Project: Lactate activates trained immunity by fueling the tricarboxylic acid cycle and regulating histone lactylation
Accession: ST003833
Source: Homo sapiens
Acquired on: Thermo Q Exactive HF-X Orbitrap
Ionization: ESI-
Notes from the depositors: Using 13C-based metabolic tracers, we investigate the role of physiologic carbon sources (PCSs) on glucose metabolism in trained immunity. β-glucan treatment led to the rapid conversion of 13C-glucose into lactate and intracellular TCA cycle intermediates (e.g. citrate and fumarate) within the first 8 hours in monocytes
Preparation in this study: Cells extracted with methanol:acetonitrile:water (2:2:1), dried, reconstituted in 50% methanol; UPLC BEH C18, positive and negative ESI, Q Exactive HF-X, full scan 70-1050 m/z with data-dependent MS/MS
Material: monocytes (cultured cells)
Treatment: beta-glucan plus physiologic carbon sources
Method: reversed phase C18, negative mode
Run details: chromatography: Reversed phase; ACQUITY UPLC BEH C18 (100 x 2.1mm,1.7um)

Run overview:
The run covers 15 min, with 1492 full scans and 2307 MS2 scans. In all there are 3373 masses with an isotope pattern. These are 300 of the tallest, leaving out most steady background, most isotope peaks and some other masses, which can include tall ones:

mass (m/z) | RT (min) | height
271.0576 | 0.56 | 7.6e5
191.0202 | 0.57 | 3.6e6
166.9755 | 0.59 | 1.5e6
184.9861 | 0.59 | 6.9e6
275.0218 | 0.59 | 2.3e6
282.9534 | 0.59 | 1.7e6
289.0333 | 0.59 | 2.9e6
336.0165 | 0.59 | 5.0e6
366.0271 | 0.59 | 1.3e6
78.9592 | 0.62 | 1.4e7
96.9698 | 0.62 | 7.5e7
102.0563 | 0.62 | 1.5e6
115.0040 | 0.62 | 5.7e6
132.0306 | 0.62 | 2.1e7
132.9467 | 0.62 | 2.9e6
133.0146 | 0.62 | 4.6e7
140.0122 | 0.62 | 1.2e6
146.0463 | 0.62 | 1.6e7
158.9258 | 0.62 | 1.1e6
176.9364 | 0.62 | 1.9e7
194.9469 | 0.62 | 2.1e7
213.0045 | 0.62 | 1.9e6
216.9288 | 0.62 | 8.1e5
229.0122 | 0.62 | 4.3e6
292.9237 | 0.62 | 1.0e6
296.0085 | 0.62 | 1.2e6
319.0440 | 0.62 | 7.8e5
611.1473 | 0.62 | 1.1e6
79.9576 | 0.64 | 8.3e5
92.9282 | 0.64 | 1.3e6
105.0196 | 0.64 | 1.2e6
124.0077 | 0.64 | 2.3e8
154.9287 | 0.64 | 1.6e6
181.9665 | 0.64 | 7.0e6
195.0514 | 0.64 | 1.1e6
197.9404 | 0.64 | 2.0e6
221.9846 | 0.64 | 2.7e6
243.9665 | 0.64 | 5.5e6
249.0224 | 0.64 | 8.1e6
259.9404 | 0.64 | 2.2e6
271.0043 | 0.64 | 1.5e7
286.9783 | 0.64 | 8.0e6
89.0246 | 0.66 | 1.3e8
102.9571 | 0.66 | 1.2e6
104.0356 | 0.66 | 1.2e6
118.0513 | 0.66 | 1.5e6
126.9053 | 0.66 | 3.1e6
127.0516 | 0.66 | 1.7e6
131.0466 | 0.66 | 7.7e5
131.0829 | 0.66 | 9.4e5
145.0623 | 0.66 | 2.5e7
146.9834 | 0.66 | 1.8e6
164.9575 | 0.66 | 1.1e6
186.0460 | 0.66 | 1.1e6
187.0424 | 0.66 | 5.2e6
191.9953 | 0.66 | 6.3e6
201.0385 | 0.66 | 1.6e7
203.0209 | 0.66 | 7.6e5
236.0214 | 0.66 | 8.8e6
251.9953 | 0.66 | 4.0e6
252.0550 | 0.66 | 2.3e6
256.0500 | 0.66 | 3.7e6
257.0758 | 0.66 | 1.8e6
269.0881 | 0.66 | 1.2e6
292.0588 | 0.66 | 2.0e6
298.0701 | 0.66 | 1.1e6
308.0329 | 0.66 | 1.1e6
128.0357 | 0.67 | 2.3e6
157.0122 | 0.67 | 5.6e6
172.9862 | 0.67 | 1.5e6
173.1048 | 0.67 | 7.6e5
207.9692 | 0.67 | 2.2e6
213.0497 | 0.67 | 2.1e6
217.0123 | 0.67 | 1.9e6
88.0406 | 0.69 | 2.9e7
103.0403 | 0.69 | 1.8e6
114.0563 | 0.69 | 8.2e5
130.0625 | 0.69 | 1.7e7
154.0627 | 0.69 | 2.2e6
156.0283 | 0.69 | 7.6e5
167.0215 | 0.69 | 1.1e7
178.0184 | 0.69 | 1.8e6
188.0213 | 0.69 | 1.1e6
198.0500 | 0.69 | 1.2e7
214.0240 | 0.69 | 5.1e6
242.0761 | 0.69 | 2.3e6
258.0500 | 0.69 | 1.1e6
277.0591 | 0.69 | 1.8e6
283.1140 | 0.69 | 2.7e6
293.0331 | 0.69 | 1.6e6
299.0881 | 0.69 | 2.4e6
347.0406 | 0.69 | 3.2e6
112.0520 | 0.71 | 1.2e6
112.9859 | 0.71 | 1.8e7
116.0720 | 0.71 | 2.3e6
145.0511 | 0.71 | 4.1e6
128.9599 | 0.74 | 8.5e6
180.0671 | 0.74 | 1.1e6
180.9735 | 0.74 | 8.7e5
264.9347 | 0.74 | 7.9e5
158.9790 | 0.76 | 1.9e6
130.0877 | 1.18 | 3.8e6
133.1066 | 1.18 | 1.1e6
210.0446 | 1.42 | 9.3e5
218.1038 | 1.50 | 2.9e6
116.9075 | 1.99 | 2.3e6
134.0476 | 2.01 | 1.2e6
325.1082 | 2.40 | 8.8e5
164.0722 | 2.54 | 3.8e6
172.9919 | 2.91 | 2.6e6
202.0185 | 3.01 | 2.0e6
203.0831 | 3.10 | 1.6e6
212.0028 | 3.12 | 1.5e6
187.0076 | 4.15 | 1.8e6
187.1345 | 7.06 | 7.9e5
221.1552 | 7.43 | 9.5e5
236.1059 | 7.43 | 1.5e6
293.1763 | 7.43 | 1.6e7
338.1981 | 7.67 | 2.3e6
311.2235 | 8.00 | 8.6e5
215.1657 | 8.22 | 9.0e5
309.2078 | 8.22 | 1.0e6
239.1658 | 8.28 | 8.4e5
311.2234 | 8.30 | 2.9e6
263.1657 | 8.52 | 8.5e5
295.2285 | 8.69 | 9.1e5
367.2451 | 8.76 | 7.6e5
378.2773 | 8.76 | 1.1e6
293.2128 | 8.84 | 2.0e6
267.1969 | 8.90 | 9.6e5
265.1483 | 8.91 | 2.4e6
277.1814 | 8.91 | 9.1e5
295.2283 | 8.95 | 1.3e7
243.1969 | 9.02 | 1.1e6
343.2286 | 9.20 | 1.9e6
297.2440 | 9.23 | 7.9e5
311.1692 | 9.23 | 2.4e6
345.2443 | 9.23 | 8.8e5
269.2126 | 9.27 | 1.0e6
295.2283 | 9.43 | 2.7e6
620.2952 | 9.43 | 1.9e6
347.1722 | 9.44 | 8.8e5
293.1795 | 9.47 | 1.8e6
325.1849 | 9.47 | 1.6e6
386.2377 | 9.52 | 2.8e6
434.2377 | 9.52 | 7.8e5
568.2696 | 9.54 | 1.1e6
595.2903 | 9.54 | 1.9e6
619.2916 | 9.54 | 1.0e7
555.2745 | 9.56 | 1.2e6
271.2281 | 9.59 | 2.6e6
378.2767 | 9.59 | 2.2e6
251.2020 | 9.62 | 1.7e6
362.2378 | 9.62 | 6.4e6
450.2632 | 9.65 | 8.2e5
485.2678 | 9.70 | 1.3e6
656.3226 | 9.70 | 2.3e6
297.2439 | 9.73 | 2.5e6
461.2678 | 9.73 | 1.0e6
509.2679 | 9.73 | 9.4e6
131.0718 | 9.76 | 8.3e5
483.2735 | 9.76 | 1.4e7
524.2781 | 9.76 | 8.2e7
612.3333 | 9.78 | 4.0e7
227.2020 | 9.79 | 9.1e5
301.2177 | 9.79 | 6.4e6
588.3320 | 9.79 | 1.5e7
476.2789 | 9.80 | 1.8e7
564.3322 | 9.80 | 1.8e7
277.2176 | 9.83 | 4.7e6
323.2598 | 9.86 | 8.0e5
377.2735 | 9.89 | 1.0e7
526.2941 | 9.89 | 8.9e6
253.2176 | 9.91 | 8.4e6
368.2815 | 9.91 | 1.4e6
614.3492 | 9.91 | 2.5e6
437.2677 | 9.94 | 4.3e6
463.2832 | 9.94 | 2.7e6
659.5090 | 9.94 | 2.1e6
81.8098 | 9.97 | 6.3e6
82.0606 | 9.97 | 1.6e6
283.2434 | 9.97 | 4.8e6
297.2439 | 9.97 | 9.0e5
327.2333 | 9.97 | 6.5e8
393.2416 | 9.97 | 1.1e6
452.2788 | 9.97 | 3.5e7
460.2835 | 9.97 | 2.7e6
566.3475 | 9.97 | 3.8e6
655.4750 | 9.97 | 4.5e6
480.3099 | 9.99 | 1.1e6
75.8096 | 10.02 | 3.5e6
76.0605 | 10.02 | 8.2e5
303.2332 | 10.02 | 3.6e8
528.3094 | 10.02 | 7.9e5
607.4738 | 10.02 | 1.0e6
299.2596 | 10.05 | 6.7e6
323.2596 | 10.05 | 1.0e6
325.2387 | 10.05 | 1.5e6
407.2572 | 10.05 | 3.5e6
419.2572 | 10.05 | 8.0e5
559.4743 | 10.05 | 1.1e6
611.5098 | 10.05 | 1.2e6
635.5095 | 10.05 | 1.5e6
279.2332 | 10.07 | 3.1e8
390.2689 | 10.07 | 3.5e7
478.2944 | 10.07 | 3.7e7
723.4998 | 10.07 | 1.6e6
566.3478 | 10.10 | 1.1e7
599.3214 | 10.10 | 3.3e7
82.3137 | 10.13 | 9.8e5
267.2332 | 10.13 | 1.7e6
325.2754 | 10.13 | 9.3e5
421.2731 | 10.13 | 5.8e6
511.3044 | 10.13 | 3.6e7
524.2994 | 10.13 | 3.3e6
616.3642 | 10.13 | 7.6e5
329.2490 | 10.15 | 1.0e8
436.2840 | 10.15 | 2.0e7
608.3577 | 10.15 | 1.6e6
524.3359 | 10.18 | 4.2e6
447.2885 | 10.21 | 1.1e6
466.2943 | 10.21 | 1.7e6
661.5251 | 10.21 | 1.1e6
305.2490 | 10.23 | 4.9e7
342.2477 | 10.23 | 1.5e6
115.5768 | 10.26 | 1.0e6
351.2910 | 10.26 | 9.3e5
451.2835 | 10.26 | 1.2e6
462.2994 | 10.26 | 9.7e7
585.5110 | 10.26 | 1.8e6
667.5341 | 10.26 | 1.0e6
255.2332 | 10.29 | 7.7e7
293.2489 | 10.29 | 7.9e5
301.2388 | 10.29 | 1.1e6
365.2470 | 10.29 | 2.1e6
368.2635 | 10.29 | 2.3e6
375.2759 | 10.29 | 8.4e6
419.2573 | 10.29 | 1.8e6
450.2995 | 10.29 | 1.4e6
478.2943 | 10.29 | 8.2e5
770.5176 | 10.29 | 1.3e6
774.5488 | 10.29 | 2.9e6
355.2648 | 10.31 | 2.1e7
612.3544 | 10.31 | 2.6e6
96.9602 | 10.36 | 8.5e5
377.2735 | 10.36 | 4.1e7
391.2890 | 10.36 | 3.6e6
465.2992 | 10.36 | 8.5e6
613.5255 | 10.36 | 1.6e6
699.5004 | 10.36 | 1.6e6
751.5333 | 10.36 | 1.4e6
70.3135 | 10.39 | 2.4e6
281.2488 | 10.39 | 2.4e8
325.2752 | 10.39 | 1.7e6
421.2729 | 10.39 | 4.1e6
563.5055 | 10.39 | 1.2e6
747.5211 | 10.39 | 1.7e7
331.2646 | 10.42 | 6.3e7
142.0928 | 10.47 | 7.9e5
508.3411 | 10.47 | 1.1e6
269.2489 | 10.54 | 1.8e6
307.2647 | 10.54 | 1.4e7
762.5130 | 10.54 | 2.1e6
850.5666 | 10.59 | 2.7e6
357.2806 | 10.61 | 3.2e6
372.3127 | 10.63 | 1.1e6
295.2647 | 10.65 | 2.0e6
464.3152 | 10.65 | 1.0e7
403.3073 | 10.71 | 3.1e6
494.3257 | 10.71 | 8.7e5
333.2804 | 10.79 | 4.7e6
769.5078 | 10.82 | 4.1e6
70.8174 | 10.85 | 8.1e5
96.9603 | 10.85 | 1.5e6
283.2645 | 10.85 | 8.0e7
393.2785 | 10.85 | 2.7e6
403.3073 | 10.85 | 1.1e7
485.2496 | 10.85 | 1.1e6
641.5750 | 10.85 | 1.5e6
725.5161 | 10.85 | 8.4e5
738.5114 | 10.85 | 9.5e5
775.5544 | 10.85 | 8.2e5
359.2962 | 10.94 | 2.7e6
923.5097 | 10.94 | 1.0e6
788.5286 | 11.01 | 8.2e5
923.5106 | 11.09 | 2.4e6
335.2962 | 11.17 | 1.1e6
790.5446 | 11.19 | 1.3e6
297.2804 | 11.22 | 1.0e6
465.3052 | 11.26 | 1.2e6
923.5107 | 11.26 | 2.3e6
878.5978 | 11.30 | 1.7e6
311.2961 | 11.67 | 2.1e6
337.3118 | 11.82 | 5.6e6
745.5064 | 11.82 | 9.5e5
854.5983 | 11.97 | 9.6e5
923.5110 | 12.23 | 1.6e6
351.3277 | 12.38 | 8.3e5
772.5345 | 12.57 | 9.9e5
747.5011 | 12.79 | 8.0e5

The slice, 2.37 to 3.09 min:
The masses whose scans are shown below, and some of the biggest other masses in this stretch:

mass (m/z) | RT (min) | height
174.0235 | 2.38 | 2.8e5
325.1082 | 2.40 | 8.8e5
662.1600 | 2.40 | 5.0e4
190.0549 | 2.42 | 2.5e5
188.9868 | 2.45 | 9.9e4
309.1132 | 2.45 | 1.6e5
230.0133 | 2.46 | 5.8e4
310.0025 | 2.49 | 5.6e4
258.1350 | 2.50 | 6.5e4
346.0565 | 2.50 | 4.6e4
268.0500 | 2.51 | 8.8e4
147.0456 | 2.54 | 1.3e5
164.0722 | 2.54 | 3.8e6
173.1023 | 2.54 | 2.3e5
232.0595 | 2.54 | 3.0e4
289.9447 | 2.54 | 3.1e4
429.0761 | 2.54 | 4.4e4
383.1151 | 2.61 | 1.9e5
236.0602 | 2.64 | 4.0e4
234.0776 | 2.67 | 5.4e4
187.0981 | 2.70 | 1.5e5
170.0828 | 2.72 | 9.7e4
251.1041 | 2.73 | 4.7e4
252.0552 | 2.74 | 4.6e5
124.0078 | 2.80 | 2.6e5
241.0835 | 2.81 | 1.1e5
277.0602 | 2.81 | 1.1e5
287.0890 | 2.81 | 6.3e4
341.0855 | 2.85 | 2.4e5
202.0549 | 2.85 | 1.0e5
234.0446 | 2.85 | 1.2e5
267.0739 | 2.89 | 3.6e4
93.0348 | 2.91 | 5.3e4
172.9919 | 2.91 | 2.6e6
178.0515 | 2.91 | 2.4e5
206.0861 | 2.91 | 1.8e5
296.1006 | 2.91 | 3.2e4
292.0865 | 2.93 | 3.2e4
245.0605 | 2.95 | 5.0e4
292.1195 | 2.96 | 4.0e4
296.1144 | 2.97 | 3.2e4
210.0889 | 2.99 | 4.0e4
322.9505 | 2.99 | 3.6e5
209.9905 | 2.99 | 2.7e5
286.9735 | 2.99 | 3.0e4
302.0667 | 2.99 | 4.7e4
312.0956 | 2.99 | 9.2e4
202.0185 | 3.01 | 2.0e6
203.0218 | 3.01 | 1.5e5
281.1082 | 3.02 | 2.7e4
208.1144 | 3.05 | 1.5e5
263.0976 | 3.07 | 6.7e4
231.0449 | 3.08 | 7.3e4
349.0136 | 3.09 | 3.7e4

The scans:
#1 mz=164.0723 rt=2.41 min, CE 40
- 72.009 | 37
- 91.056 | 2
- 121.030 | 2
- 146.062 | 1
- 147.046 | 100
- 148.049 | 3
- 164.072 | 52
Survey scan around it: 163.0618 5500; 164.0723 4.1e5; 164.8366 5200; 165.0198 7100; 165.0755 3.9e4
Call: Best structure, with high confidence: Phenylalanine, NC(Cc1ccccc1)C(=O)O (C9H11NO2, [M-H]-). Confidence 0.97. Likely class: Carboxylic acids and derivatives.
Fragment ions: 72.009: C2H2NO2- loss of C7H8; 147.046: C9H7O2- loss of NH3; 164.072: C9H10NO2- precursor
Structure candidates for C9H11NO2 [M-H]-, most likely first: Phenylalanine, NC(Cc1ccccc1)C(=O)O, p=0.97; not listed, p=0.03

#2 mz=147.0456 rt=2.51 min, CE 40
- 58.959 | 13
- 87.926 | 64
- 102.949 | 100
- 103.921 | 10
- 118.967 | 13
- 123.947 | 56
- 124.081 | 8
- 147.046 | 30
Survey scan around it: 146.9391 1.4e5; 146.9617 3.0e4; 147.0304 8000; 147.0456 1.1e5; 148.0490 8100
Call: Comes out with scan 1, which has this ion among its fragments, so it may be a piece broken off in the ion source. Going by this scan only: Reads as inorganic or metal-containing ion. Confidence 0.80. The spectrum may be mixed.

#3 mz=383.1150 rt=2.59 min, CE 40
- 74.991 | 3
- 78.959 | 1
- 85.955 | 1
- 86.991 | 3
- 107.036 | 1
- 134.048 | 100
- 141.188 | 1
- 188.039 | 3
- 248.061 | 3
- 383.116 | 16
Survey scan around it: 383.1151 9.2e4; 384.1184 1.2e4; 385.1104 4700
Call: Best structure, with high confidence: S-adenosylhomocysteine, Nc1ncnc2c1ncn2C1OC(CSCCC(N)C(=O)O)C(O)C1O (C14H20N6O5S, [M-H]-). Confidence 0.95. Likely class: 5'-deoxyribonucleosides.
Fragment ions: 134.048: C5H4N5- deprotonated adenine; 383.116: C14H19N6O5S- precursor
Structure candidates for C14H20N6O5S [M-H]-, most likely first: S-adenosylhomocysteine, Nc1ncnc2c1ncn2C1OC(CSCCC(N)C(=O)O)C(O)C1O, p=0.95; not listed, p=0.05

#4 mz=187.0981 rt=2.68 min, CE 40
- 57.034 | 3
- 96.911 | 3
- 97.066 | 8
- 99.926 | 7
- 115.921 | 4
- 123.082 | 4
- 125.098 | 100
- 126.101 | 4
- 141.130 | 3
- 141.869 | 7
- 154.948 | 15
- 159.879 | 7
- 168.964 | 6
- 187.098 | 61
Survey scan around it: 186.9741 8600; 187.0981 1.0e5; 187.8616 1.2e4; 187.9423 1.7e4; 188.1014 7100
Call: Ion C9H15O4-, likely [M-H]- of C9H16O4; structure open. Confidence 0.88.
Fragment ions: 97.066: C6H9O- loss of C3H6O3; 123.082: C8H11O- loss of CH2O2 + H2O; 125.098: C8H13O- loss of CH2O3; 187.098: C9H15O4- precursor
Structure candidates for C9H16O4 [M-H]-, most likely first: Azelaic acid, O=C(O)CCCCCCCC(=O)O, p=0.29; not listed, p=0.71

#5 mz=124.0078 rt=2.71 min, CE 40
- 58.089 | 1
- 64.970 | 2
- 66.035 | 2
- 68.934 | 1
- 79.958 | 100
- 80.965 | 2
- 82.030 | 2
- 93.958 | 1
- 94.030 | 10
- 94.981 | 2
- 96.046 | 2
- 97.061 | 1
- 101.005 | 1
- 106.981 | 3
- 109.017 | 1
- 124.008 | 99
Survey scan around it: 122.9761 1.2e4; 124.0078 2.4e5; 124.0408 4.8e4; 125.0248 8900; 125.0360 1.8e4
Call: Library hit: Taurine; C2H7NO3S; [M-H]-; NCCS(=O)(=O)O.
Fragment ions: 64.970: HO2S- loss of C2H5NO; 80.965: HO3S- loss of C2H5N; 94.981: CH3O3S- loss of CH3N; 106.981: C2H3O3S- loss of NH3; 124.008: C2H6NO3S- precursor

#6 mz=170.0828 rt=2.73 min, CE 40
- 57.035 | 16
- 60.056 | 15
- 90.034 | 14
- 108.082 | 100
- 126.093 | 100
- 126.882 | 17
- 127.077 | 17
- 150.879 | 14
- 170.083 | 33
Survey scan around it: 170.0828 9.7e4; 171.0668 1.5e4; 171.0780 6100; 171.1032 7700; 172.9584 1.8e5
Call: Ion C8H12NO3-, likely [M-H]- of C8H13NO3; structure open. Confidence 0.96.
Fragment ions: 57.035: C3H5O-; 108.082: C7H10N- loss of CH2O3; 126.093: C7H12NO- loss of CO2; 127.077: C7H11O2- loss of HNCO; 170.083: C8H12NO3- precursor
Structure candidates for C8H13NO3 [M-H]-, most likely first: 2-cyclohexyl-2-hydroxyiminoacetic acid, O=C(O)C(=NO)C1CCCCC1, p=0.13; not listed, p=0.87

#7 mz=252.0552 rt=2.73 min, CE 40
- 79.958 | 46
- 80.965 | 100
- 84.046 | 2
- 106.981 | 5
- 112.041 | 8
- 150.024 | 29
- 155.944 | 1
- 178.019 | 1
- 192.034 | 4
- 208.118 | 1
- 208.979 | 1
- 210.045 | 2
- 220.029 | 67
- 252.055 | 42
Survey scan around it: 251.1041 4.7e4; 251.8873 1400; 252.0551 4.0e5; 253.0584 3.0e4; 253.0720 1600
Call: Ion C8H14NO6S-, likely [M-H]- of C8H15NO6S; structure open. Confidence 0.99. Likely class: Carboxylic acids and derivatives.
Fragment ions: 80.965: HO3S-; 106.981: C2H3O3S-; 112.041: C5H6NO2-; 150.024: C4H8NO3S-; 220.029: C7H10NO5S- loss of CH4O; 252.055: C8H14NO6S- precursor
Structure candidates for C8H15NO6S [M-H]-, most likely first: COC(=O)C(C)N(CCS(=O)(=O)O)C(C)=O (in silico), p=0.10; COC(=O)C(C)N(C(C)=O)C(C)S(=O)(=O)O (in silico), p=0.03; not listed, p=0.87

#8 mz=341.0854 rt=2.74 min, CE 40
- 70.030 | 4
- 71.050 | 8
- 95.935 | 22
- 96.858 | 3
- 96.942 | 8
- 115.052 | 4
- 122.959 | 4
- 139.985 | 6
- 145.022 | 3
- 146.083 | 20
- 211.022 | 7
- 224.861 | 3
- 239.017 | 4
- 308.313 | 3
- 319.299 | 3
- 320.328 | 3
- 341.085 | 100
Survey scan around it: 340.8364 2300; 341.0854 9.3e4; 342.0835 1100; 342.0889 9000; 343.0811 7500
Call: Ion C11H21N2O6S2-, likely [M-H]- of C11H22N2O6S2; structure open. Confidence 0.95. Likely class: Carboxylic acids and derivatives.
Fragment ions: 70.030: C3H4NO-; 71.050: C4H7O-; 96.942: HO2S2-; 115.052: C4H7N2O2-; 122.959: C2H3O2S2-; 139.985: C2H6NO2S2-; 146.083: C6H12NO3-; 211.022: C5H11N2O3S2-; 239.017: C6H11N2O4S2-; 341.085: C11H21N2O6S2- precursor
Structure candidates for C11H22N2O6S2 [M-H]-, most likely first: CC(C)(CO)C(O)C(=O)NCCC(=O)NCCS(=O)(=O)S (in silico), p=0.12; not listed, p=0.88

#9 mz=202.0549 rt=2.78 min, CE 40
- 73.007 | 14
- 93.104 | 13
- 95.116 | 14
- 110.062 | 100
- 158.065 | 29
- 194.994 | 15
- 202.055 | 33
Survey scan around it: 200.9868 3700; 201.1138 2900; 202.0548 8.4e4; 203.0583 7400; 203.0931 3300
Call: Tentative composition C8H12NO3S-. Confidence 0.81.
Fragment ions: 110.062: C6H8NO- loss of C2H4O2S; 158.065: C7H12NOS- loss of CO2; 202.055: C8H12NO3S- precursor
Structure candidates for C8H13NO3S [M-H]-, most likely first: 2-[[(E)-3-methylsulfanylprop-2-enoyl]amino]butanoic acid, CCC(NC(=O)C=CSC)C(=O)O, p=0.10; not listed, p=0.90

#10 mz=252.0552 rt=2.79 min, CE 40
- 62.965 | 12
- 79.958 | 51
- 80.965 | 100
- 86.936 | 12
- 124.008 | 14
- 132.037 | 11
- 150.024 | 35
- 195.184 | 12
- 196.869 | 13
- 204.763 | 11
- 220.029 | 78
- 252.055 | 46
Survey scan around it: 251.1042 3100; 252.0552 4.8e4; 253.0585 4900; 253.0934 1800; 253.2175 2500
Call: Composition C8H14NO6S-; not identified further. Confidence 1.00.
Fragment ions: 80.965: HO3S-; 124.008: C2H6NO3S-; 150.024: C4H8NO3S-; 220.029: C7H10NO5S- loss of CH4O; 252.055: C8H14NO6S- precursor

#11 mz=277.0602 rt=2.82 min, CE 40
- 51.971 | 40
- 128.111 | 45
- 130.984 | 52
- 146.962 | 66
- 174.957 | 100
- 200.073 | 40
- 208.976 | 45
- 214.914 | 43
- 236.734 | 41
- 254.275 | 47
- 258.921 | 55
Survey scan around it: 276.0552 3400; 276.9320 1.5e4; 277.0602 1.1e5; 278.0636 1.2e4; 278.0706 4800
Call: Reads as inorganic or metal-containing ion. Confidence 0.65.

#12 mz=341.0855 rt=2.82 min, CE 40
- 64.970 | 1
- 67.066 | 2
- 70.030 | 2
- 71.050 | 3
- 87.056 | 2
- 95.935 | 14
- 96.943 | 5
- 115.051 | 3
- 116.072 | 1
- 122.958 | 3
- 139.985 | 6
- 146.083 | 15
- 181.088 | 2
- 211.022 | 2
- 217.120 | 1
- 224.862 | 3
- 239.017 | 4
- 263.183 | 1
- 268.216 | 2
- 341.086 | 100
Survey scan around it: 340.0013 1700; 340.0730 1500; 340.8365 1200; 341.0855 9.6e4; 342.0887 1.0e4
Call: Ion C11H21N2O6S2-, likely [M-H]- of C11H22N2O6S2; structure open. Confidence 0.95. Likely class: Carboxylic acids and derivatives.
Fragment ions: 64.970: HO2S-; 70.030: C3H4NO-; 71.050: C4H7O-; 87.056: C3H7N2O-; 96.943: HO2S2-; 115.051: C4H7N2O2-; 116.072: C5H10NO2-; 122.958: C2H3O2S2-; 139.985: C2H6NO2S2-; 146.083: C6H12NO3-; 181.088: C10H13O3-; 211.022: C5H11N2O3S2-; 217.120: C9H17N2O4-; 239.017: C6H11N2O4S2-; 341.086: C11H21N2O6S2- precursor
Structure candidates for C11H22N2O6S2 [M-H]-, most likely first: CC(C)(CO)C(O)C(=O)NCCC(=O)NCCS(=O)(=O)S (in silico), p=0.12; not listed, p=0.88

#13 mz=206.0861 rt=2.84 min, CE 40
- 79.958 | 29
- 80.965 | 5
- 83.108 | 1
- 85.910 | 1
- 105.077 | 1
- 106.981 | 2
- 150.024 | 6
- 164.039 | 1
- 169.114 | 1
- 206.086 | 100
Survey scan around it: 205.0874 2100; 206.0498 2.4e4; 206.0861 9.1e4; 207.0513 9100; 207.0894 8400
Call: Ion C8H16NO3S-, likely [M-H]- of C8H17NO3S; structure open. Confidence 0.99. Likely class: Organic sulfonic acids and derivatives.
Fragment ions: 80.965: HO3S-; 106.981: C2H3O3S- loss of C6H13N; 150.024: C4H8NO3S- loss of C4H8; 206.086: C8H16NO3S- precursor
Structure candidates for C8H17NO3S [M-H]-, most likely first: CHES, O=S(=O)(O)CCNC1CCCCC1, p=0.18; C=CCCCN(C)CCS(=O)(=O)O (in silico), p=0.05; not listed, p=0.77

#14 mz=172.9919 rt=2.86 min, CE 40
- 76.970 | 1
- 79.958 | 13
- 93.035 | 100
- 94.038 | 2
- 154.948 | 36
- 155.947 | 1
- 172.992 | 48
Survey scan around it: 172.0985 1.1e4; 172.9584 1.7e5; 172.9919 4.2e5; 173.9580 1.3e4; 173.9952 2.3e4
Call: Best structure, with high confidence: Phenylsulfate, O=S(=O)(O)Oc1ccccc1 (C6H6O4S, [M-H]-). Confidence 0.91. Likely class: Organic sulfuric acids and derivatives.
Fragment ions: 93.035: C6H5O- (piece *Oc1ccccc1); 172.992: C6H5O4S- precursor
Structure candidates for C6H6O4S [M-H]-, most likely first: Phenylsulfate, O=S(=O)(O)Oc1ccccc1, p=0.91; not listed, p=0.09

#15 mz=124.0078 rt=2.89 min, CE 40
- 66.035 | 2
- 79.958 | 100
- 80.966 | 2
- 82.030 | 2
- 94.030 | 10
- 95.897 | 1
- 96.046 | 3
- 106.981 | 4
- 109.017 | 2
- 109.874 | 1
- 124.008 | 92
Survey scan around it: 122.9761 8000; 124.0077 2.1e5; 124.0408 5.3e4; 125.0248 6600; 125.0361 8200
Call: Best structure, with high confidence: Taurine, NCCS(=O)(=O)O (C2H7NO3S, [M-H]-). Confidence 0.95. Likely class: Organic sulfonic acids and derivatives.
Structure candidates for C2H7NO3S [M-H]-, most likely first: Taurine, NCCS(=O)(=O)O, p=0.95; not listed, p=0.05

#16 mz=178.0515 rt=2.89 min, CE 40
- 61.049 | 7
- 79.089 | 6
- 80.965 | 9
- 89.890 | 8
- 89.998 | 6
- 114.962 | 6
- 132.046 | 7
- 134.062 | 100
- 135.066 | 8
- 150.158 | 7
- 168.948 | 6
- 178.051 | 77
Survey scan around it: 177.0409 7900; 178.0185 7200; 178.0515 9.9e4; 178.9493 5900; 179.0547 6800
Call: Tentative composition C9H8NO3-. This spectrum alone may not be enough to confirm it. Confidence 0.70.
Fragment ions: 132.046: C8H6NO- loss of CH2O2; 134.062: C8H8NO- loss of CO2; 178.051: C9H8NO3- precursor

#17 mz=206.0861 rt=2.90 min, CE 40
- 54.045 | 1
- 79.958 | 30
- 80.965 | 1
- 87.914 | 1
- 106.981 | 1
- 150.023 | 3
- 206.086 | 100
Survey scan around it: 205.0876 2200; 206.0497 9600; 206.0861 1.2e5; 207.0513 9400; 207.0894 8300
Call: Ion C8H16NO3S-, likely [M-H]- of C8H17NO3S; structure open. Confidence 1.00. Likely class: Organic sulfonic acids and derivatives.
Fragment ions: 80.965: HO3S-; 106.981: C2H3O3S- loss of C6H13N; 150.023: C4H8NO3S- loss of C4H8; 206.086: C8H16NO3S- precursor
Structure candidates for C8H17NO3S [M-H]-, most likely first: CHES, O=S(=O)(O)CCNC1CCCCC1, p=0.18; C=CCCCN(C)CCS(=O)(=O)O (in silico), p=0.05; not listed, p=0.77

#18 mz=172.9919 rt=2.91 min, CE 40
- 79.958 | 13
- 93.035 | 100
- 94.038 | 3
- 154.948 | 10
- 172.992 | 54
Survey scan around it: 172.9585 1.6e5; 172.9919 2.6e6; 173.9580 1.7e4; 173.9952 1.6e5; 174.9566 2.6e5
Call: Best structure, with high confidence: Phenylsulfate, O=S(=O)(O)Oc1ccccc1 (C6H6O4S, [M-H]-). Confidence 0.91.
Fragment ions: 93.035: C6H5O- (piece *Oc1ccccc1); 172.992: C6H5O4S- precursor
Structure candidates for C6H6O4S [M-H]-, most likely first: Phenylsulfate, O=S(=O)(O)Oc1ccccc1, p=0.91; not listed, p=0.09

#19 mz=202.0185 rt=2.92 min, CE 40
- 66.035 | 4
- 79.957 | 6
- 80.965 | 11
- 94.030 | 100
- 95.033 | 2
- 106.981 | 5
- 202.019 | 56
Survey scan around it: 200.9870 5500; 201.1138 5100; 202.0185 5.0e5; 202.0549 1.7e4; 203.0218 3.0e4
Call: Composition C7H8NO4S-; not identified further. Confidence 1.00.
Fragment ions: 66.035: C4H4N-; 80.965: HO3S-; 94.030: C5H4NO-; 106.981: C2H3O3S- loss of C5H5NO; 202.019: C7H8NO4S- precursor

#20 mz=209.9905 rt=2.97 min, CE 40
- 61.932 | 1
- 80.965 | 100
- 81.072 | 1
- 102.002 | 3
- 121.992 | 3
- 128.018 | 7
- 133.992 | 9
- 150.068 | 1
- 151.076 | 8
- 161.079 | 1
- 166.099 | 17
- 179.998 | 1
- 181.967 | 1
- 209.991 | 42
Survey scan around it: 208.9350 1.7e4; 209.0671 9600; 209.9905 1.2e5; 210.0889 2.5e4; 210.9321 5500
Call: Ion C5H8NO4S2-, likely [M-H]- of C5H9NO4S2; structure open. Confidence 0.97.
Fragment ions: 80.965: HO3S-; 128.018: C5H6NOS- loss of H2O3S; 133.992: C3H4NO3S- loss of C2H4OS; 209.991: C5H8NO4S2- precursor

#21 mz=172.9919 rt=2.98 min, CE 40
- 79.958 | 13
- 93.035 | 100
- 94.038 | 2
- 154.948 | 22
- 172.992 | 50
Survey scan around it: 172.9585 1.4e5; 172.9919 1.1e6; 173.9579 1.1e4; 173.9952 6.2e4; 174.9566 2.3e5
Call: Best structure, with high confidence: Phenylsulfate, O=S(=O)(O)Oc1ccccc1 (C6H6O4S, [M-H]-). Confidence 0.91.
Fragment ions: 93.035: C6H5O- (piece *Oc1ccccc1); 172.992: C6H5O4S- precursor
Structure candidates for C6H6O4S [M-H]-, most likely first: Phenylsulfate, O=S(=O)(O)Oc1ccccc1, p=0.91; not listed, p=0.09

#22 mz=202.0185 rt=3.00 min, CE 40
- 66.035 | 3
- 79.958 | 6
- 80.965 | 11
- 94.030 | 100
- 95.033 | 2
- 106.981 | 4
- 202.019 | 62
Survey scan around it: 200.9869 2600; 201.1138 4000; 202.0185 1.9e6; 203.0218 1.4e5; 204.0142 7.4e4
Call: Ion C7H8NO4S-, likely [M-H]- of C7H9NO4S; structure open. Confidence 0.99.
Fragment ions: 80.965: HO3S-; 94.030: C5H4NO-; 106.981: C2H3O3S- loss of C5H5NO; 202.019: C7H8NO4S- precursor

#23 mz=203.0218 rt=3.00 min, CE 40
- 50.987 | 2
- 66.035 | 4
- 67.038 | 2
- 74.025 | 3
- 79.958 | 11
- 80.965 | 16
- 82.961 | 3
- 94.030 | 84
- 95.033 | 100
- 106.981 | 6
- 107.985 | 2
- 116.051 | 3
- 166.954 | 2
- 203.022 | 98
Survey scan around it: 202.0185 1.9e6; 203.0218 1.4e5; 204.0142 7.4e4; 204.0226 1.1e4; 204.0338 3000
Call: Ion C7H8NO4S-, likely [M-H]- of C7H9NO4S; structure open. The selected precursor is its M+1 isotope peak. Confidence 0.92.

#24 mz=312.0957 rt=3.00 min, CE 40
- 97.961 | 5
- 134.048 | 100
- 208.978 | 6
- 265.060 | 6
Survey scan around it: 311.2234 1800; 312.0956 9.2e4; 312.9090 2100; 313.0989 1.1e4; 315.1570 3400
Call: Composition C11H14N5O6-; not identified further. Confidence 0.92.
Fragment ions: 134.048: C5H4N5-; 265.060: C10H9N4O5- loss of CH5NO

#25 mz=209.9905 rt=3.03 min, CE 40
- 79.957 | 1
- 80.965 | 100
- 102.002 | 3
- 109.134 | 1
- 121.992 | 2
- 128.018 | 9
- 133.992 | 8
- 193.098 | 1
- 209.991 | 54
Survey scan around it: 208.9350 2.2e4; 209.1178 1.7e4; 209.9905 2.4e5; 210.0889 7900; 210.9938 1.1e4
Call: Ion C5H8NO4S2-, likely [M-H]- of C5H9NO4S2; structure open. Confidence 0.99.
Fragment ions: 80.965: HO3S-; 128.018: C5H6NOS- loss of H2O3S; 133.992: C3H4NO3S- loss of C2H4OS; 209.991: C5H8NO4S2- precursor

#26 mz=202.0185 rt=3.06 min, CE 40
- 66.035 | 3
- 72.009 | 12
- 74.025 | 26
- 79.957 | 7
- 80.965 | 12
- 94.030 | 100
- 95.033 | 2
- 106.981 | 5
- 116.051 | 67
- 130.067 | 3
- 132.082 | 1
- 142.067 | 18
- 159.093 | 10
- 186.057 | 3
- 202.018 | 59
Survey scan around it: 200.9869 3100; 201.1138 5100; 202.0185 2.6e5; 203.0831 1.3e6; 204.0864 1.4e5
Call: Ion C7H8NO4S-, likely [M-H]- of C7H9NO4S; structure open. Confidence 0.92.
Fragment ions: 72.009: C2H2NO2-; 74.025: C2H4NO2-; 80.965: HO3S-; 94.030: C5H4NO-; 106.981: C2H3O3S- loss of C5H5NO; 202.018: C7H8NO4S- precursor

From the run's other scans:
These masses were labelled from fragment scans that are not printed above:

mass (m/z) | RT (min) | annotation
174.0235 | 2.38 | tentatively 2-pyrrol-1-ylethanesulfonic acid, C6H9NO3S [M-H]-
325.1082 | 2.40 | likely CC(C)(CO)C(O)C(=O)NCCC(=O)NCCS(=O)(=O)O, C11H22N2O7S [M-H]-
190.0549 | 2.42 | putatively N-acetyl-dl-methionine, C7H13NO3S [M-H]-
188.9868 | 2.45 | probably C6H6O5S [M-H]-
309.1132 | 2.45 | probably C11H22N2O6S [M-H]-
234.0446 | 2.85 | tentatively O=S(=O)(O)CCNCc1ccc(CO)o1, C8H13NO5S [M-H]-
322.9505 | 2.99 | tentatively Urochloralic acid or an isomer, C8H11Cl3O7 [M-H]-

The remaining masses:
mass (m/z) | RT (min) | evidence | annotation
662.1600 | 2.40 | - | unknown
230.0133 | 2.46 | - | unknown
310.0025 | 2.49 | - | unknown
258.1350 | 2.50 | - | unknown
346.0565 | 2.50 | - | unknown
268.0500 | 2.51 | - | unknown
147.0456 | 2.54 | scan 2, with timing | probably an in-source fragment of the molecule that gives 164.0722 (Phenylalanine)
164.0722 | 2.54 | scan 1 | Phenylalanine, C9H11NO2 [M-H]-
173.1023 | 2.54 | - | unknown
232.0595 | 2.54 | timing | probably [M-H+HCOONa]- of the molecule that gives 164.0722 (Phenylalanine)
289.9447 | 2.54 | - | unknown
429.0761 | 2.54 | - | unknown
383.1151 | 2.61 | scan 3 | S-adenosylhomocysteine, C14H20N6O5S [M-H]-
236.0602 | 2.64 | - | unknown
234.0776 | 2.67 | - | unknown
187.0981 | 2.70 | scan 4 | probably C9H16O4 [M-H]-
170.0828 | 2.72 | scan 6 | probably C8H13NO3 [M-H]-
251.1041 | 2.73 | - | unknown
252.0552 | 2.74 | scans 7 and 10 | probably C8H15NO6S [M-H]-
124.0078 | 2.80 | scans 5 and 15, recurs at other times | putatively Taurine, C2H7NO3S [M-H]- (perhaps background, or a peak's tail)
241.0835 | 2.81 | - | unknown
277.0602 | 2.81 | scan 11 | probably an inorganic or metal-containing ion
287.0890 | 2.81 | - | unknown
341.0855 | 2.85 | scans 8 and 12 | probably C11H22N2O6S2 [M-H]-
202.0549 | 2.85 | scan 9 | tentatively C8H12NO3S-
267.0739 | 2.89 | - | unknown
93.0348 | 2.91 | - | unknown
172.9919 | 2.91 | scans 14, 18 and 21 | Phenylsulfate, C6H6O4S [M-H]-
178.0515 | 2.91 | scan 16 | tentatively C9H8NO3-
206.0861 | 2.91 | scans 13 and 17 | probably C8H17NO3S [M-H]-
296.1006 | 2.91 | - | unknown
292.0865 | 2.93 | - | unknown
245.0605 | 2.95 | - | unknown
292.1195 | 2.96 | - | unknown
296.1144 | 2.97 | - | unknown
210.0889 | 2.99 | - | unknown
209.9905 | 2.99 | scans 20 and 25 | probably C5H9NO4S2 [M-H]-
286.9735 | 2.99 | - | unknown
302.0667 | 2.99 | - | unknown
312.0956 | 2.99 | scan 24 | C11H14N5O6-
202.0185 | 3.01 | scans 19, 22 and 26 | probably C7H9NO4S [M-H]-
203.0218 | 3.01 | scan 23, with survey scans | probably an isotope peak of 202.0185
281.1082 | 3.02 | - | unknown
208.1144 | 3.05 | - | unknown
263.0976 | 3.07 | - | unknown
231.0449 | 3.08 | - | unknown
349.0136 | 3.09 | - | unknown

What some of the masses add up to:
- At 2.54 min, 3 masses probably come from one molecule, Phenylalanine (C9H11NO2): 164.0722 [M-H]-, 232.0595 [M-H+HCOONa]- and 147.0456 fragment.